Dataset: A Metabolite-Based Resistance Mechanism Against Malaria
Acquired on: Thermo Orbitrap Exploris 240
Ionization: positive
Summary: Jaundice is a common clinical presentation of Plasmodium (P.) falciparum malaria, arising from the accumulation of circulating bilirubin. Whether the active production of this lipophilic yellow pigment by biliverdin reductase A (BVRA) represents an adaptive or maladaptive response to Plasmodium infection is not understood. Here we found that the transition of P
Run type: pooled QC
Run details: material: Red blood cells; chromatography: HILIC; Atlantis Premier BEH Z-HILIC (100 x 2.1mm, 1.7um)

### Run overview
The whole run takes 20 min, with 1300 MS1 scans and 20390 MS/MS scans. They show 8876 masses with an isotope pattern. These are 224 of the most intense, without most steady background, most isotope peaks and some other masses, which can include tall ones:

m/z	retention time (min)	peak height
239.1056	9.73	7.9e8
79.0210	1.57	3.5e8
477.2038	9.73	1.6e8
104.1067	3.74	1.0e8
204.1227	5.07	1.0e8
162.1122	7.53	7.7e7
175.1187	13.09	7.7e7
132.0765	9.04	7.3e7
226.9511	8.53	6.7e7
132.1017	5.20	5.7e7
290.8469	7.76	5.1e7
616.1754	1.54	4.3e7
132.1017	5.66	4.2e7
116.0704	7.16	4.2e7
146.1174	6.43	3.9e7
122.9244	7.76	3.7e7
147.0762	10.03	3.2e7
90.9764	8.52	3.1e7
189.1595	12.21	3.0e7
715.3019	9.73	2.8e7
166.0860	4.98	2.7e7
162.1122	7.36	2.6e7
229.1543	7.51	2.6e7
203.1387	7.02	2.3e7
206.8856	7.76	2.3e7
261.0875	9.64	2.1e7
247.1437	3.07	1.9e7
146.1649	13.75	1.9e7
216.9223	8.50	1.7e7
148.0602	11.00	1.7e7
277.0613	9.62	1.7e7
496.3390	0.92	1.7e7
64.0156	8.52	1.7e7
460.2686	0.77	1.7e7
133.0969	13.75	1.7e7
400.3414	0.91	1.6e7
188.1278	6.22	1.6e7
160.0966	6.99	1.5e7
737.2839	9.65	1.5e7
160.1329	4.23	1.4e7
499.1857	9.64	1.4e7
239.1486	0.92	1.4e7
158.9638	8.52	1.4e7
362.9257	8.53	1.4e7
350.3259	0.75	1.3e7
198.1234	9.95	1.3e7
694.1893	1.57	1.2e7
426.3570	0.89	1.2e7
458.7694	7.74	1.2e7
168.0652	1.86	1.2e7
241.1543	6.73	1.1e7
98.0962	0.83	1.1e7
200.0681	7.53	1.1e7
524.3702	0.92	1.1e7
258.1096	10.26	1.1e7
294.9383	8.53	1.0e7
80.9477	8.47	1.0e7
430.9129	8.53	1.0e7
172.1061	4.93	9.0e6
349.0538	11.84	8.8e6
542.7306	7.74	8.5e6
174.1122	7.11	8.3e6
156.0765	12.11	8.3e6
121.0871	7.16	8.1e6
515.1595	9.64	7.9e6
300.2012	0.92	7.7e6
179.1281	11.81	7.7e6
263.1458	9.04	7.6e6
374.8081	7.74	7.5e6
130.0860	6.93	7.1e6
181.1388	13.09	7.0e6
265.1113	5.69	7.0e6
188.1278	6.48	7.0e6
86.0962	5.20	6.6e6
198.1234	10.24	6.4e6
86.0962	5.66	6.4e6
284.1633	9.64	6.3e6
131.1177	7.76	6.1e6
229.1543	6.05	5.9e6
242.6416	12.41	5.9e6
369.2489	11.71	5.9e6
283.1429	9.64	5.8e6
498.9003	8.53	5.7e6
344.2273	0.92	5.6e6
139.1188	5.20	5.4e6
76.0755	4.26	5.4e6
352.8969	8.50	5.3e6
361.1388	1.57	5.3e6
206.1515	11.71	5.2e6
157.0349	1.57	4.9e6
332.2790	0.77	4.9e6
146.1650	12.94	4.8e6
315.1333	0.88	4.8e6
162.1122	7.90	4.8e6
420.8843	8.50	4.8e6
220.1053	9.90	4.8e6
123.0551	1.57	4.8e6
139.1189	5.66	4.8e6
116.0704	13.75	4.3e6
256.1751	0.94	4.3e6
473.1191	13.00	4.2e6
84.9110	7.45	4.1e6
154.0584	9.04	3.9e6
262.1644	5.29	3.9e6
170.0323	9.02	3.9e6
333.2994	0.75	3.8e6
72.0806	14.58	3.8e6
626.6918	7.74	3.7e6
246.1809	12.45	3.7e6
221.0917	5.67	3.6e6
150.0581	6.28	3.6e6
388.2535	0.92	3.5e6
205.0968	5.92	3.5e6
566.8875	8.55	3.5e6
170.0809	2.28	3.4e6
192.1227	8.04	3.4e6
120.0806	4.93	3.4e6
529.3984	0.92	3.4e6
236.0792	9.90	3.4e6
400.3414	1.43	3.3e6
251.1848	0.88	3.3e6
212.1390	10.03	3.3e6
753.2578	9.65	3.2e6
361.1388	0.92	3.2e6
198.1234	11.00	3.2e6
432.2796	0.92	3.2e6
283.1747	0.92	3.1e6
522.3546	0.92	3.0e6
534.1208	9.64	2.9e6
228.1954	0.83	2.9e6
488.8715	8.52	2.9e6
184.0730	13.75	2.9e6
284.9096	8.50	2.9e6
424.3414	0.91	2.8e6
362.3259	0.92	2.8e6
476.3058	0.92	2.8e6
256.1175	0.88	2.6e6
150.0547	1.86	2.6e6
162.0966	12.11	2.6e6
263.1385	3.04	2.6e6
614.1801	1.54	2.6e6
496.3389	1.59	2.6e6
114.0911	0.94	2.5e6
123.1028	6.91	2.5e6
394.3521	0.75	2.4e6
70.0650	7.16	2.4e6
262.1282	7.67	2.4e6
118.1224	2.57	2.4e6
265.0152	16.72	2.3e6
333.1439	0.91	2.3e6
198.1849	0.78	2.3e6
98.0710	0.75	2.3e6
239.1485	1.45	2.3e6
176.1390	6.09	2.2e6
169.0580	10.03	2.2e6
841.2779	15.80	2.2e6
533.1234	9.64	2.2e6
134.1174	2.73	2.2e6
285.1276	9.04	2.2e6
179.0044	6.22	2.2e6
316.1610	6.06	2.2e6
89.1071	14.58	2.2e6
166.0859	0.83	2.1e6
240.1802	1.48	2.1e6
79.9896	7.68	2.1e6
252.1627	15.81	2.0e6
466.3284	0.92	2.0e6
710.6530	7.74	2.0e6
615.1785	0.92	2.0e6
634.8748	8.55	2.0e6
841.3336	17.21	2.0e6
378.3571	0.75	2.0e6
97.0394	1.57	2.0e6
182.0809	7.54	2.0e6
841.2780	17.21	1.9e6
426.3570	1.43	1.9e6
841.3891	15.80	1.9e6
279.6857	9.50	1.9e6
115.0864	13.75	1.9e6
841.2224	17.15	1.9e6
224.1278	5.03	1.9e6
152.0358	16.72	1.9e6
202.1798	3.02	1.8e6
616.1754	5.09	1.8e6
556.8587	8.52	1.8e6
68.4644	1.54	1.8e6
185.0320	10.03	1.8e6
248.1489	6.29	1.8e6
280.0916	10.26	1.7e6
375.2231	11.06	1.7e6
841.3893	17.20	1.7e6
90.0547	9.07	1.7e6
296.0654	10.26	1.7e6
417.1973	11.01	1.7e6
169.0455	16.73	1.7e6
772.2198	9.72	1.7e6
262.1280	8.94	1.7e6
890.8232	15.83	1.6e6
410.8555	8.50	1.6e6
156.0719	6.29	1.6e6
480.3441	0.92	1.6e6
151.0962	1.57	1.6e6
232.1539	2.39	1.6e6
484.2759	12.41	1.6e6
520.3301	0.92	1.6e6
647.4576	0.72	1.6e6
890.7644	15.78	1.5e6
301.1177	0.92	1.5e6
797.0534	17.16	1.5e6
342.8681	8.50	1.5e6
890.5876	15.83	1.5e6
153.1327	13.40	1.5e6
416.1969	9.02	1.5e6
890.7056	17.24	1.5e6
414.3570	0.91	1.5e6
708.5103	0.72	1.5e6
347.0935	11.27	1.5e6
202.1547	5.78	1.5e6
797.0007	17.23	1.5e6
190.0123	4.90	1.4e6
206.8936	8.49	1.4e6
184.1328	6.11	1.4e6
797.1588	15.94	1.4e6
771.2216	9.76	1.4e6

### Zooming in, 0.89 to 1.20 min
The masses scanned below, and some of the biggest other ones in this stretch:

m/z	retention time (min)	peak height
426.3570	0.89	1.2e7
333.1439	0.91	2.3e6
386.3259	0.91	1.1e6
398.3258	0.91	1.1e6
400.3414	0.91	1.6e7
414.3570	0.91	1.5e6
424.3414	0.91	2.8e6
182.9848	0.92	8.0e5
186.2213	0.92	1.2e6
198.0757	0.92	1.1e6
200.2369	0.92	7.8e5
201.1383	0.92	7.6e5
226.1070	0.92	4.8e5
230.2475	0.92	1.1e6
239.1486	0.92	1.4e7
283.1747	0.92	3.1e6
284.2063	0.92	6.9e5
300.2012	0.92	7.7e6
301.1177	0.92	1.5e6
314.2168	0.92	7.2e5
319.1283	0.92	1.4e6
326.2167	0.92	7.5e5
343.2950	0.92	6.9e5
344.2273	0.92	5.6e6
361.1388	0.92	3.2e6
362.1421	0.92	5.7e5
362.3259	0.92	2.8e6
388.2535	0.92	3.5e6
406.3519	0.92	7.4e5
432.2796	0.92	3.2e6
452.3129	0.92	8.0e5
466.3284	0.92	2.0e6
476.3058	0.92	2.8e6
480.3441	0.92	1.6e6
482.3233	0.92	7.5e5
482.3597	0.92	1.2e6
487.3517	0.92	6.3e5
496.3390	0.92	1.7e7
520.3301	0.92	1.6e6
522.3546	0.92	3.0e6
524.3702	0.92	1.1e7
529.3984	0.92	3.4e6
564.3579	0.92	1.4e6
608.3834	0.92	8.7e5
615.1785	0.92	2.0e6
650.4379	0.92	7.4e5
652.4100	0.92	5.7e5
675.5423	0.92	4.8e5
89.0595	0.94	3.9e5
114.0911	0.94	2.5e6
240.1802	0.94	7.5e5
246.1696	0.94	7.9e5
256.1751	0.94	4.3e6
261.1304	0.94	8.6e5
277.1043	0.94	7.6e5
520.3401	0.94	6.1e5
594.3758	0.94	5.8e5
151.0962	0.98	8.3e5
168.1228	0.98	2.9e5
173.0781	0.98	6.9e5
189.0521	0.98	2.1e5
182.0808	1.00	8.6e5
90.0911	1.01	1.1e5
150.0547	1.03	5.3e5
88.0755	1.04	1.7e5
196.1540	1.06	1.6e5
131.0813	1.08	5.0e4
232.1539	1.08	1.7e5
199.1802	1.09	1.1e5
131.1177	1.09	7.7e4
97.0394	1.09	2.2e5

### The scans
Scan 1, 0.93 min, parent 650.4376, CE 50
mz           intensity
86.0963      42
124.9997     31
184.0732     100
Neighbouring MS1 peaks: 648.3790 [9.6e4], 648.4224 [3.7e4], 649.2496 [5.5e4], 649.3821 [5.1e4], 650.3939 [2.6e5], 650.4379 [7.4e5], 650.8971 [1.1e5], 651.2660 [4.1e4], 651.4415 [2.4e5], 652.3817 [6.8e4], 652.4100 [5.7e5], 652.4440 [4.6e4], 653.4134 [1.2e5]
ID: Likely the lipid PC 25:1;O (C33H65NO9P, [M]+). Confidence 0.70.
Annotated peaks:
- m/z 184.0732 C5H15NO4P+
- m/z 124.9997 C2H6O4P+
- m/z 86.0963 C5H12N+

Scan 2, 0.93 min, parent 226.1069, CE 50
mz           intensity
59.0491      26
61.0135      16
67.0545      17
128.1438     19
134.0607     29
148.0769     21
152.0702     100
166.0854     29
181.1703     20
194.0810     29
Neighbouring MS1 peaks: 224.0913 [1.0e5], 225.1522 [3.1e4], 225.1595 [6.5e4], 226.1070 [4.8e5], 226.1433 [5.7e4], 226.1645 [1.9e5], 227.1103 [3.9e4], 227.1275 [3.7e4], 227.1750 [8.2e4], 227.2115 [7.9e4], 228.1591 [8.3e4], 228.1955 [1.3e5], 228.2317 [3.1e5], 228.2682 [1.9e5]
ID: The ion is C11H16NO4+. Confidence 0.94.
Ranked candidates for C11H15NO4 [M+H]+:
- COCc1c(CO)cnc(C)c1OC(C)=O, p=0.20
- none of these, p=0.80
Annotated peaks:
- m/z 194.0810 C10H12NO3+ (loss of CH4O)
- m/z 166.0854 C9H12NO2+ (loss of C2H4O2)
- m/z 152.0702 C8H10NO2+ (loss of C3H6O2)
- m/z 134.0607 C8H8NO+ (loss of C3H8O3)
- m/z 67.0545 C5H7+
- m/z 59.0491 C3H7O+

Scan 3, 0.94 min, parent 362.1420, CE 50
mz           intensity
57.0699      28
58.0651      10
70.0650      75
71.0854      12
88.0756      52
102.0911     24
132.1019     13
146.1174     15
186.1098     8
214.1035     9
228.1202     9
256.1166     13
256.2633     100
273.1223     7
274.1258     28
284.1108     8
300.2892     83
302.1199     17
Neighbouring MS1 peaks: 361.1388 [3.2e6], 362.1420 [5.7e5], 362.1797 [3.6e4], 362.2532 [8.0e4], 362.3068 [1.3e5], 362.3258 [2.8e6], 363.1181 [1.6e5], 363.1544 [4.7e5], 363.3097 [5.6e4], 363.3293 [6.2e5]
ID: Best ion formula, uncertain: C18H21N2O6+. The selected precursor is its M+1 isotope peak. The spectrum may be mixed.

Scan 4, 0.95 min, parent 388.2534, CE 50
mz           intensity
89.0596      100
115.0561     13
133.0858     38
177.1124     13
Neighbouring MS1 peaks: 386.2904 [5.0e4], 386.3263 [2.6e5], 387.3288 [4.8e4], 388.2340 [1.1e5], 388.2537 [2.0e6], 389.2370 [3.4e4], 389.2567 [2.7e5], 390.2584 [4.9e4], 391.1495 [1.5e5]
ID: Best structure, with high confidence: Octaethylene glycol, OCCOCCOCCOCCOCCOCCOCCOCCO (C16H34O9, [M+NH4]+). Confidence 0.91. Likely class: Organooxygen compounds.
Ranked candidates for C16H34O9 [M+NH4]+:
- Octaethylene glycol, OCCOCCOCCOCCOCCOCCOCCOCCO, p=0.91
- none of these, p=0.09
Annotated peaks:
- m/z 177.1124 C8H17O4+ from *CCOCCOCCOCCO
- m/z 133.0858 C6H13O3+ from *CCOCCOCCO
- m/z 89.0596 C4H9O2+ from *CCOCCO

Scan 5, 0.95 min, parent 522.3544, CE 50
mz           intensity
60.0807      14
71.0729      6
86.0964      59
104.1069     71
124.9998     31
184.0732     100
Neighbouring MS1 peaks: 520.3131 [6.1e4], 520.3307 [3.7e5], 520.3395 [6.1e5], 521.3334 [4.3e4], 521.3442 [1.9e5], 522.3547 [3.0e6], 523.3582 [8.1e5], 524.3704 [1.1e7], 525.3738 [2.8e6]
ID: [M+H]+ of LPC 18:1, C26H52NO7P (rule-based lipid annotation).
Annotated peaks:
- m/z 184.0732 C5H15NO4P+
- m/z 124.9998 C2H6O4P+
- m/z 104.1069 C5H14NO+
- m/z 86.0964 C5H12N+
- m/z 60.0807 C3H10N+

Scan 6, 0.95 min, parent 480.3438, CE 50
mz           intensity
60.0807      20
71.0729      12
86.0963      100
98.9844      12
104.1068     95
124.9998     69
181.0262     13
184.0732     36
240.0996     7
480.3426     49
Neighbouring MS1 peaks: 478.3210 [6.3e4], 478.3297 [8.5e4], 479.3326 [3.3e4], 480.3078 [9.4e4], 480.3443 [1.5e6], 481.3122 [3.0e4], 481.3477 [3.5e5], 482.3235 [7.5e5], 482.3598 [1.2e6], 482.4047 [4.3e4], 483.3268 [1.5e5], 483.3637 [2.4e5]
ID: The ion is C24H51NO6P+. Confidence 1.00.
Annotated peaks:
- m/z 480.3426 C24H51NO6P+ precursor
- m/z 240.0996 C8H19NO5P+
- m/z 184.0732 C5H15NO4P+
- m/z 181.0262 C5H10O5P+
- m/z 124.9998 C2H6O4P+
- m/z 104.1068 C5H14NO+
- m/z 98.9844 H4O4P+
- m/z 86.0963 C5H12N+
- m/z 60.0807 C3H10N+

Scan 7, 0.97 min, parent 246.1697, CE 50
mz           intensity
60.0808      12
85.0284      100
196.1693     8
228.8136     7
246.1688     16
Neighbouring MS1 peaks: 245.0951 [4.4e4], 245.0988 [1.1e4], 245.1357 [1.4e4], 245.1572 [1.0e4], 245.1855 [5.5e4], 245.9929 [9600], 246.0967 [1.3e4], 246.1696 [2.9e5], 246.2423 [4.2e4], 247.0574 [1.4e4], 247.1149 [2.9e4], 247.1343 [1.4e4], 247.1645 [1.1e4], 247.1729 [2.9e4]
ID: The ion is C12H24NO4+. Confidence 0.97.
Annotated peaks:
- m/z 246.1688 C12H24NO4+ precursor
- m/z 85.0284 C4H5O2+
- m/z 60.0808 C3H10N+

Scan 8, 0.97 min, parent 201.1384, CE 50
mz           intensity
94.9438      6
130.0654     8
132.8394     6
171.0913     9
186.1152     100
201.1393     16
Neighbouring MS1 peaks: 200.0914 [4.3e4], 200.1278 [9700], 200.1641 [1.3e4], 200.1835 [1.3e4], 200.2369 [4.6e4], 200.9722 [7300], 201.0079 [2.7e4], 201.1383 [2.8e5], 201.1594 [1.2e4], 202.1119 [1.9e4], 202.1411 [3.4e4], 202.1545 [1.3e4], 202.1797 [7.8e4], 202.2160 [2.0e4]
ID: Likely formula C13H16N2 ([M+H]+, ion C13H17N2+). Confidence 0.89.
Annotated peaks:
- m/z 201.1393 C13H17N2+ precursor
- m/z 186.1152 C12H14N2+•
- m/z 171.0913 C11H11N2+ (loss of C2H6)
- m/z 130.0654 C9H8N+ (loss of C4H9N)

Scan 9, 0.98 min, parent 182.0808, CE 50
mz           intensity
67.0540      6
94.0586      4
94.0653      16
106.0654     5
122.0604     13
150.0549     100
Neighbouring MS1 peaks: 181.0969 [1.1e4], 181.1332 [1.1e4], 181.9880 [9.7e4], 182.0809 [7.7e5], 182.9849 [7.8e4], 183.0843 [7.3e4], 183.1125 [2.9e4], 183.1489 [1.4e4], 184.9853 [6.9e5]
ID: The ion is C9H12NO3+. Confidence 1.00.
Annotated peaks:
- m/z 150.0549 C8H8NO2+ (loss of CH4O)
- m/z 122.0604 C7H8NO+ (loss of C2H4O2)
- m/z 106.0654 C7H8N+ (loss of C2H4O3)
- m/z 94.0653 C6H8N+ (loss of C3H4O3)
- m/z 67.0540 C5H7+

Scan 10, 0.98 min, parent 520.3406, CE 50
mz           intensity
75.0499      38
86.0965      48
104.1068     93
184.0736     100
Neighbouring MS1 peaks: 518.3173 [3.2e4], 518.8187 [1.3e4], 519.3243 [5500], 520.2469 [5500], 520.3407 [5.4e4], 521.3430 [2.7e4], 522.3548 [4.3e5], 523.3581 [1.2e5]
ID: The ion is C26H51NO7P+. This scan alone may not settle the call. Confidence 0.96.
Annotated peaks:
- m/z 184.0736 C5H15NO4P+
- m/z 104.1068 C5H14NO+
- m/z 86.0965 C5H12N+

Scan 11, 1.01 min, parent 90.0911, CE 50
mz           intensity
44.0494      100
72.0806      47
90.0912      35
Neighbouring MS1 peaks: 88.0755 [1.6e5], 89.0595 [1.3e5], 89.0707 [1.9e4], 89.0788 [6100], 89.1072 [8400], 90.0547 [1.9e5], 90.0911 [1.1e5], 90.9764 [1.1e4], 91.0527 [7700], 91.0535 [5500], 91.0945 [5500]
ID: Likely formula C4H11NO ([M+H]+, ion C4H12NO+). Confidence 0.99.
Ranked candidates for C4H11NO [M+H]+:
- 2-(ethylamino)ethanol, CCNCCO, p=0.27
- Dimethylethanolamine, CN(C)CCO, p=0.25
- 3-(methylamino)propan-1-ol, CNCCCO, p=0.05
- none of these, p=0.43
Annotated peaks:
- m/z 90.0912 C4H12NO+ precursor
- m/z 72.0806 C4H10N+ (loss of H2O)
- m/z 44.0494 C2H6N+ (loss of C2H6O)

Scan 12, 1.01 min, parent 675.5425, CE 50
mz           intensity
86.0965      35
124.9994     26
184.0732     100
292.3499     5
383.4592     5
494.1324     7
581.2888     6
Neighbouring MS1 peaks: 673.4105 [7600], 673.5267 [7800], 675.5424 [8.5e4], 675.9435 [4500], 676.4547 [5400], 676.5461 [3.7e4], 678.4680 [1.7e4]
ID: SM 32:1;O2, C37H75N2O6P, [M+H]+; sphingomyelin by its class-specific fragments.
Annotated peaks:
- m/z 184.0732 C5H15NO4P+
- m/z 124.9994 C2H6O4P+
- m/z 86.0965 C5H12N+

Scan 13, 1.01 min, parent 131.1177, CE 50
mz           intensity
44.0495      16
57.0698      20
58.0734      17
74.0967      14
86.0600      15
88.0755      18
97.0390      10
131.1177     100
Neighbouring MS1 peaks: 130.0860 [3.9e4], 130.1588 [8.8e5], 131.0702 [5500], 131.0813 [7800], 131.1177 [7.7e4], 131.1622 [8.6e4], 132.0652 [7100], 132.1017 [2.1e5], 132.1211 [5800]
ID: The ion is C6H15N2O+. Confidence 0.95.
Annotated peaks:
- m/z 131.1177 C6H15N2O+ precursor
- m/z 88.0755 C4H10NO+ (loss of C2H5N)
- m/z 86.0600 C4H8NO+ (loss of C2H7N)
- m/z 74.0967 C4H12N+ (loss of C2H3NO)
- m/z 57.0698 C4H9+ (loss of C2H6N2O)
- m/z 44.0495 C2H6N+ (loss of C4H9NO)

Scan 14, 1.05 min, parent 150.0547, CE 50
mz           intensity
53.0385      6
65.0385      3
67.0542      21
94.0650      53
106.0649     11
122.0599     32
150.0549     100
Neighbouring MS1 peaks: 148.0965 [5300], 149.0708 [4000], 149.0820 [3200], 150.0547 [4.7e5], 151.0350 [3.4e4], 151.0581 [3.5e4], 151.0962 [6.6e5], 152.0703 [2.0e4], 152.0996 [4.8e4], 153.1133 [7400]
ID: Comes out with scan 9, whose fragments include this mass, so it may be a piece broken off in the ion source. From this scan alone: The ion is C8H8NO2+. Confidence 1.00. Likely class: Pyridines and derivatives.
Annotated peaks:
- m/z 150.0549 C8H8NO2+ precursor
- m/z 122.0599 C7H8NO+ (loss of CO)
- m/z 106.0649 C7H8N+ (loss of CO2)
- m/z 94.0650 C6H8N+ (loss of C2O2)
- m/z 67.0542 C5H7+ (loss of C3HNO2)
- m/z 65.0385 C5H5+ (loss of C3H3NO2)
- m/z 53.0385 C4H5+ (loss of C4H3NO2)

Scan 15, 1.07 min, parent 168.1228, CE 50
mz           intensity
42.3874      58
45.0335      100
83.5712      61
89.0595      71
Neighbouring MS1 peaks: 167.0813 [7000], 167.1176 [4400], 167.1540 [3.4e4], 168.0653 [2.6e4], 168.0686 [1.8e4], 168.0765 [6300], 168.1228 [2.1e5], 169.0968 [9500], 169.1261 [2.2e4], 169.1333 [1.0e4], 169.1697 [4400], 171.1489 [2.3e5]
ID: Best ion formula, uncertain: C6H18NO4+. Confidence 0.52.
Ranked candidates for C6H14O4 [M+NH4]+:
- Triethylene glycol, OCCOCCOCCO, p=0.16
- none of these, p=0.84
Annotated peaks:
- m/z 89.0595 C4H9O2+
- m/z 45.0335 C2H5O+

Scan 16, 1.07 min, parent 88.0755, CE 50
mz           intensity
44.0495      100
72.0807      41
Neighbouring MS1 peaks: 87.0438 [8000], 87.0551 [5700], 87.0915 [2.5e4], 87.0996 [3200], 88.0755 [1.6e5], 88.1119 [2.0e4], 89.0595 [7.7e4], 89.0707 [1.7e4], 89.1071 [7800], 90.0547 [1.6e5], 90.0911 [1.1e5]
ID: Likely formula C4H9NO ([M+H]+, ion C4H10NO+). Confidence 0.85.
Annotated peaks:
- m/z 44.0495 C2H6N+ (loss of C2H4O)

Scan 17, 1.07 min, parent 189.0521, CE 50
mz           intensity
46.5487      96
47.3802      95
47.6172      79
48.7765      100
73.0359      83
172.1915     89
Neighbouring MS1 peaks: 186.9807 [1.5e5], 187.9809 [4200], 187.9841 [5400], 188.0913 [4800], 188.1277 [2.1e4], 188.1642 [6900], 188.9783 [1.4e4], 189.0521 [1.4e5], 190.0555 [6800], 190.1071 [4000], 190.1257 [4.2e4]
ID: Appears at about the same time as scan 15, and together they fit one molecule, C6H14O4, as [M+NH4]+ there and [M+K]+ here. The ion is then C6H14KO4+.

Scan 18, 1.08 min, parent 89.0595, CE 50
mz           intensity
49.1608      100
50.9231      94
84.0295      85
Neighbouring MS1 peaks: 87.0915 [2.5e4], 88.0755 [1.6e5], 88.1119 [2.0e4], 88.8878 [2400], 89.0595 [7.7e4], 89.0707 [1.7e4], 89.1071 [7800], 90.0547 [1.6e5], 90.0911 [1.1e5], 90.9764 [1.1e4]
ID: Elutes with scan 4, which has this ion among its fragments, so it may be a piece broken off in the ion source. From this scan alone: The ion is C4H9O2+. This scan alone may not settle the call. Much of the strong signal is not assigned to this ion.

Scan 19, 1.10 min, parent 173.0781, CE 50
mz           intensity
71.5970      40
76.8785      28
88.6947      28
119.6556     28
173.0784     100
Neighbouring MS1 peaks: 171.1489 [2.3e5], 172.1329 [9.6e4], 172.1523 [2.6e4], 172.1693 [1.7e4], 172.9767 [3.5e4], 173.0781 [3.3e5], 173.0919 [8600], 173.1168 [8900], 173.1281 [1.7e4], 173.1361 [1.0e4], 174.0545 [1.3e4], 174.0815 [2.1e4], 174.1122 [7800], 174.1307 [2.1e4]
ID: Elutes with scan 15, and the two masses fit one molecule, C6H14O4, as [M+NH4]+ there and [M+Na]+ here. That would make the ion C6H14NaO4+.

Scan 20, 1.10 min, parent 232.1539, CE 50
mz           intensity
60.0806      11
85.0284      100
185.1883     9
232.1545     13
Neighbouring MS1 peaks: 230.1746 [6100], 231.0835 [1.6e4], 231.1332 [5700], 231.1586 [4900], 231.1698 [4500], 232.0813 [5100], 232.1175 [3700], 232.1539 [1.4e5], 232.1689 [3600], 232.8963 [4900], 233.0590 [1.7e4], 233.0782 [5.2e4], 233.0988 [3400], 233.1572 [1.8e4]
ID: The ion is C11H22NO4+. Confidence 0.98.
Annotated peaks:
- m/z 232.1545 C11H22NO4+ precursor
- m/z 85.0284 C4H5O2+
- m/z 60.0806 C3H10N+

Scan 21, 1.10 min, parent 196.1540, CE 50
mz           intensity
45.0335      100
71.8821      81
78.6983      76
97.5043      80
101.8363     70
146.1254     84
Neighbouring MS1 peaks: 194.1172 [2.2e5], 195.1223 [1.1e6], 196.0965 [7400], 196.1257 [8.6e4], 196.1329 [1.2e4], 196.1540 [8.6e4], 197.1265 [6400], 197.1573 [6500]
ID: Best ion formula, uncertain: C8H22NO4+. Much of the strong signal is not assigned to this ion. The spectrum may be mixed.

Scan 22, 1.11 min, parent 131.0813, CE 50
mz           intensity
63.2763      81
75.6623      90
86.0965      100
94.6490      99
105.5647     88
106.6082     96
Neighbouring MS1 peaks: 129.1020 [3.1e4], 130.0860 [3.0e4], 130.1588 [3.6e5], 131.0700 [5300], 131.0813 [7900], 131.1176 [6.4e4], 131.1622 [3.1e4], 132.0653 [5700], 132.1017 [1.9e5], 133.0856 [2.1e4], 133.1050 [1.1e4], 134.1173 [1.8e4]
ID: The ion is C5H11N2O2+. This ion alone may not settle the call. The spectrum may be mixed.

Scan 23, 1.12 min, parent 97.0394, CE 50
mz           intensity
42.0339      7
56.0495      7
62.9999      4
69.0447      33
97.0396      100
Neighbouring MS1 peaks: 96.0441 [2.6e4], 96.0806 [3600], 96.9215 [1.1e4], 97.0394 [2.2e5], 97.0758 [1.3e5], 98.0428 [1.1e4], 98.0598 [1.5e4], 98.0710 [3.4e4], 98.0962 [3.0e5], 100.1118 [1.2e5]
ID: Likely formula C4H4N2O ([M+H]+, ion C4H5N2O+). Confidence 0.89.
Annotated peaks:
- m/z 97.0396 C4H5N2O+ precursor
- m/z 69.0447 C3H5N2+ (loss of CO)
- m/z 42.0339 C2H4N+ (loss of C2HNO)

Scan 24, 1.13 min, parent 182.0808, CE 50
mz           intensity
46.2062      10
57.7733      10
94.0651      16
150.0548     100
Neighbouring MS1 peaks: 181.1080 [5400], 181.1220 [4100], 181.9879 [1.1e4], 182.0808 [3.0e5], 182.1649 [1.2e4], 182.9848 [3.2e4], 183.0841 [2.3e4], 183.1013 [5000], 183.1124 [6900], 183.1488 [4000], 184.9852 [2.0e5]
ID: Likely formula C9H11NO3 ([M+H]+, ion C9H12NO3+). Confidence 0.86.
Annotated peaks:
- m/z 150.0548 C8H8NO2+ (loss of CH4O)
- m/z 94.0651 C6H8N+ (loss of C3H4O3)

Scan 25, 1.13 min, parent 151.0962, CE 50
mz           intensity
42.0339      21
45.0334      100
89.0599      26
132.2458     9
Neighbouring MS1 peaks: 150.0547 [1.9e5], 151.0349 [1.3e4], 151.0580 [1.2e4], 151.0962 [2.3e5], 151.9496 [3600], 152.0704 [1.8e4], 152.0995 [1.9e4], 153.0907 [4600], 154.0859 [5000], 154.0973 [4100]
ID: Tentatively Triethylene glycol, OCCOCCOCCO (C6H14O4, [M+H]+). Confidence 0.55.
Ranked candidates for C6H14O4 [M+H]+:
- Triethylene glycol, OCCOCCOCCO, p=0.55
- none of these, p=0.45
Annotated peaks:
- m/z 89.0599 C4H9O2+ (loss of C2H6O2)
- m/z 45.0334 C2H5O+

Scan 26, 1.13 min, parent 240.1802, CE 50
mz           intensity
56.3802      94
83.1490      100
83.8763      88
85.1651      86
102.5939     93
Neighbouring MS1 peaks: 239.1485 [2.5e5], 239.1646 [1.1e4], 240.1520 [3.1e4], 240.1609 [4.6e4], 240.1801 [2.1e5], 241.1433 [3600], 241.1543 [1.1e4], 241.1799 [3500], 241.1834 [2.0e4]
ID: Best ion formula, uncertain: C10H26NO5+. This scan alone may not settle the call. Much of the strong signal is not assigned to this ion.

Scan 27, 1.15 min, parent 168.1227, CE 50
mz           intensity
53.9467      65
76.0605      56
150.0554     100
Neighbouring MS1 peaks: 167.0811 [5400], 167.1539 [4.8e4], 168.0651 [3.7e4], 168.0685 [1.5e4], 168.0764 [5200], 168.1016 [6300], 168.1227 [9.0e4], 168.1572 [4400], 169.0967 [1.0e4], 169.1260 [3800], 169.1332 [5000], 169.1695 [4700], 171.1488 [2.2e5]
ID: Best ion formula, uncertain: C6H18NO4+. This scan alone may not settle the call. Much of the strong signal is not assigned to this ion.

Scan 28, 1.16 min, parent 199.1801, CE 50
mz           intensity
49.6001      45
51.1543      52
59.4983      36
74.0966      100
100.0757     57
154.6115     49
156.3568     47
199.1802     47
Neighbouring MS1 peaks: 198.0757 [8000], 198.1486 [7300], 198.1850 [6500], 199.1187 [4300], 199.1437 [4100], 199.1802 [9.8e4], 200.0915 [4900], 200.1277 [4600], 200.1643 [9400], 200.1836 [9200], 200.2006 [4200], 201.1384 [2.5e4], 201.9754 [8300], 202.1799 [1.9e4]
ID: Likely formula C11H22N2O ([M+H]+, ion C11H23N2O+). Much of the strong signal is not assigned to this ion.

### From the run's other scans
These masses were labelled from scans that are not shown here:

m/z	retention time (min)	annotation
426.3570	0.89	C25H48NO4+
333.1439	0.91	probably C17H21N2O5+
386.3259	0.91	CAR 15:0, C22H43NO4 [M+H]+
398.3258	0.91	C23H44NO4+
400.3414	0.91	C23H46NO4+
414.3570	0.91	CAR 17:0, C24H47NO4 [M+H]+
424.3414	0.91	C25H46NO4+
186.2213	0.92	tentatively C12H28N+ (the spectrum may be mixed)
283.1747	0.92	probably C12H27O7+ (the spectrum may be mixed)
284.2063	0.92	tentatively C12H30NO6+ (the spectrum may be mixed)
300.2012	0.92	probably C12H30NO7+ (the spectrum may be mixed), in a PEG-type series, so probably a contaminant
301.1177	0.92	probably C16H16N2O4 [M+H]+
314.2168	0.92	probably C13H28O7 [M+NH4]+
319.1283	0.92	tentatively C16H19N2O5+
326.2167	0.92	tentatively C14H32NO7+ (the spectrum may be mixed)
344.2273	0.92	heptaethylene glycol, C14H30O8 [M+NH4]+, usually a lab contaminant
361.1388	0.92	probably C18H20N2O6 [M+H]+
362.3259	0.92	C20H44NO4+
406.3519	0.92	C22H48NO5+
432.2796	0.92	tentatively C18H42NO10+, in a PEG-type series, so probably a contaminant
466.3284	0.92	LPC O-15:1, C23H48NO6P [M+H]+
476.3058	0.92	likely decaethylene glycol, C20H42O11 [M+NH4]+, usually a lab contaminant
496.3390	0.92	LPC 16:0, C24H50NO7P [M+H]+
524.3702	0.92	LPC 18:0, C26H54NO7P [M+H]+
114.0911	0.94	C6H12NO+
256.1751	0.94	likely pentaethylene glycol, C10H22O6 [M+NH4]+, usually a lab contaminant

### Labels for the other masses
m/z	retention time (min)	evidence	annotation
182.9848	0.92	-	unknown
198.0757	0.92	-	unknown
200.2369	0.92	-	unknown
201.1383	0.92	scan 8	probably C13H16N2 [M+H]+
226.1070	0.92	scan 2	C11H16NO4+
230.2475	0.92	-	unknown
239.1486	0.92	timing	probably [M+H]+ of the molecule that gives 256.1751 (likely pentaethylene glycol), usually a lab contaminant
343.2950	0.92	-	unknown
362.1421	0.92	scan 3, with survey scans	probably an isotope peak of 361.1388
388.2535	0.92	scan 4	Octaethylene glycol, C16H34O9 [M+NH4]+, usually a lab contaminant
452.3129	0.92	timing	probably [M+K]+ of the molecule that gives 414.3570 (CAR 17:0)
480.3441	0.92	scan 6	C24H51NO6P+
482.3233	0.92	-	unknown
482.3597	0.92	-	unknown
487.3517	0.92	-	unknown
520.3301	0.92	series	likely a PEG-type polymer or detergent, in a series with steps of C2H4O
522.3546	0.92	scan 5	LPC 18:1, C26H52NO7P [M+H]+
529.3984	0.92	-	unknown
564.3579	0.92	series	likely a PEG-type polymer or detergent, in a series with steps of C2H4O
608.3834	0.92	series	likely a PEG-type polymer or detergent, in a series with steps of C2H4O
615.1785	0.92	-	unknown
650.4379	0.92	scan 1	likely PC 25:1;O, C33H65NO9P [M]+
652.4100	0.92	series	likely a PEG-type polymer or detergent, in a series with steps of C2H4O
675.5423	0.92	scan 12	SM 32:1;O2, C37H75N2O6P [M+H]+
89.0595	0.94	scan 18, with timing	C4H9O2+, probably an in-source fragment of the molecule that gives 388.2535 (Octaethylene glycol), usually a lab contaminant
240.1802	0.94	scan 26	tentatively C10H26NO5+ (the spectrum may be mixed)
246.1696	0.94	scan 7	C12H24NO4+
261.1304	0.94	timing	probably [M+Na]+ of the molecule that gives 256.1751 (likely pentaethylene glycol), usually a lab contaminant
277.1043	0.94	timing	probably [M+K]+ of the molecule that gives 256.1751 (likely pentaethylene glycol), usually a lab contaminant
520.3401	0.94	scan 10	probably C26H51NO7P+
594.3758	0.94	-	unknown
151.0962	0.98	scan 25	tentatively Triethylene glycol, C6H14O4 [M+H]+, usually a lab contaminant
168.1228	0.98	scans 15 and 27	tentatively C6H18NO4+, in a PEG-type series, so probably a contaminant
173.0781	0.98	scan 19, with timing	probably [M+Na]+ of the molecule that gives 151.0962 (tentatively Triethylene glycol), usually a lab contaminant
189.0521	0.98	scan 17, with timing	probably [M+K]+ of the molecule that gives 151.0962 (tentatively Triethylene glycol), usually a lab contaminant
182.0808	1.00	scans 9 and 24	probably C9H11NO3 [M+H]+
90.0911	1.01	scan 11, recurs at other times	probably C4H11NO [M+H]+ (perhaps background, or a peak's tail)
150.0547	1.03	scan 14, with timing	C8H8NO2+, probably an in-source fragment of the molecule that gives 182.0808 (C9H11NO3)
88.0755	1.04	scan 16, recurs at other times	probably C4H9NO [M+H]+ (perhaps background, or a peak's tail)
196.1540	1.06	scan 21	tentatively C8H22NO4+ (the spectrum may be mixed)
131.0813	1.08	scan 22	probably C5H11N2O2+ (the spectrum may be mixed)
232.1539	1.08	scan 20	C11H22NO4+
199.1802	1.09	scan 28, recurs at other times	probably C11H22N2O [M+H]+ (the spectrum may be mixed) (perhaps background, or a peak's tail)
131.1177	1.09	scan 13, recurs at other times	C6H15N2O+ (perhaps background, or a peak's tail)
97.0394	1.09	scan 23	probably C4H4N2O [M+H]+

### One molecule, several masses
- At 0.91 min, 2 masses probably come from one molecule, CAR 17:0 (C24H47NO4): 414.3570 [M+H]+ and 452.3129 [M+K]+.
- At 0.92 min, 2 masses probably come from one molecule, Octaethylene glycol (C16H34O9), usually a lab contaminant: 388.2535 [M+NH4]+ and 89.0595 fragment.
- At 0.94 min, 4 masses probably come from one molecule, likely pentaethylene glycol (C10H22O6), usually a lab contaminant: 256.1751 [M+NH4]+, 239.1486 [M+H]+, 261.1304 [M+Na]+ and 277.1043 [M+K]+.
- At 0.98 min, 3 masses probably come from one molecule, tentatively Triethylene glycol (C6H14O4), usually a lab contaminant: 151.0962 [M+H]+, 173.0781 [M+Na]+ and 189.0521 [M+K]+.
- At 1.00 min, 2 masses probably come from one molecule, C9H11NO3: 182.0808 [M+H]+ and 150.0547 fragment.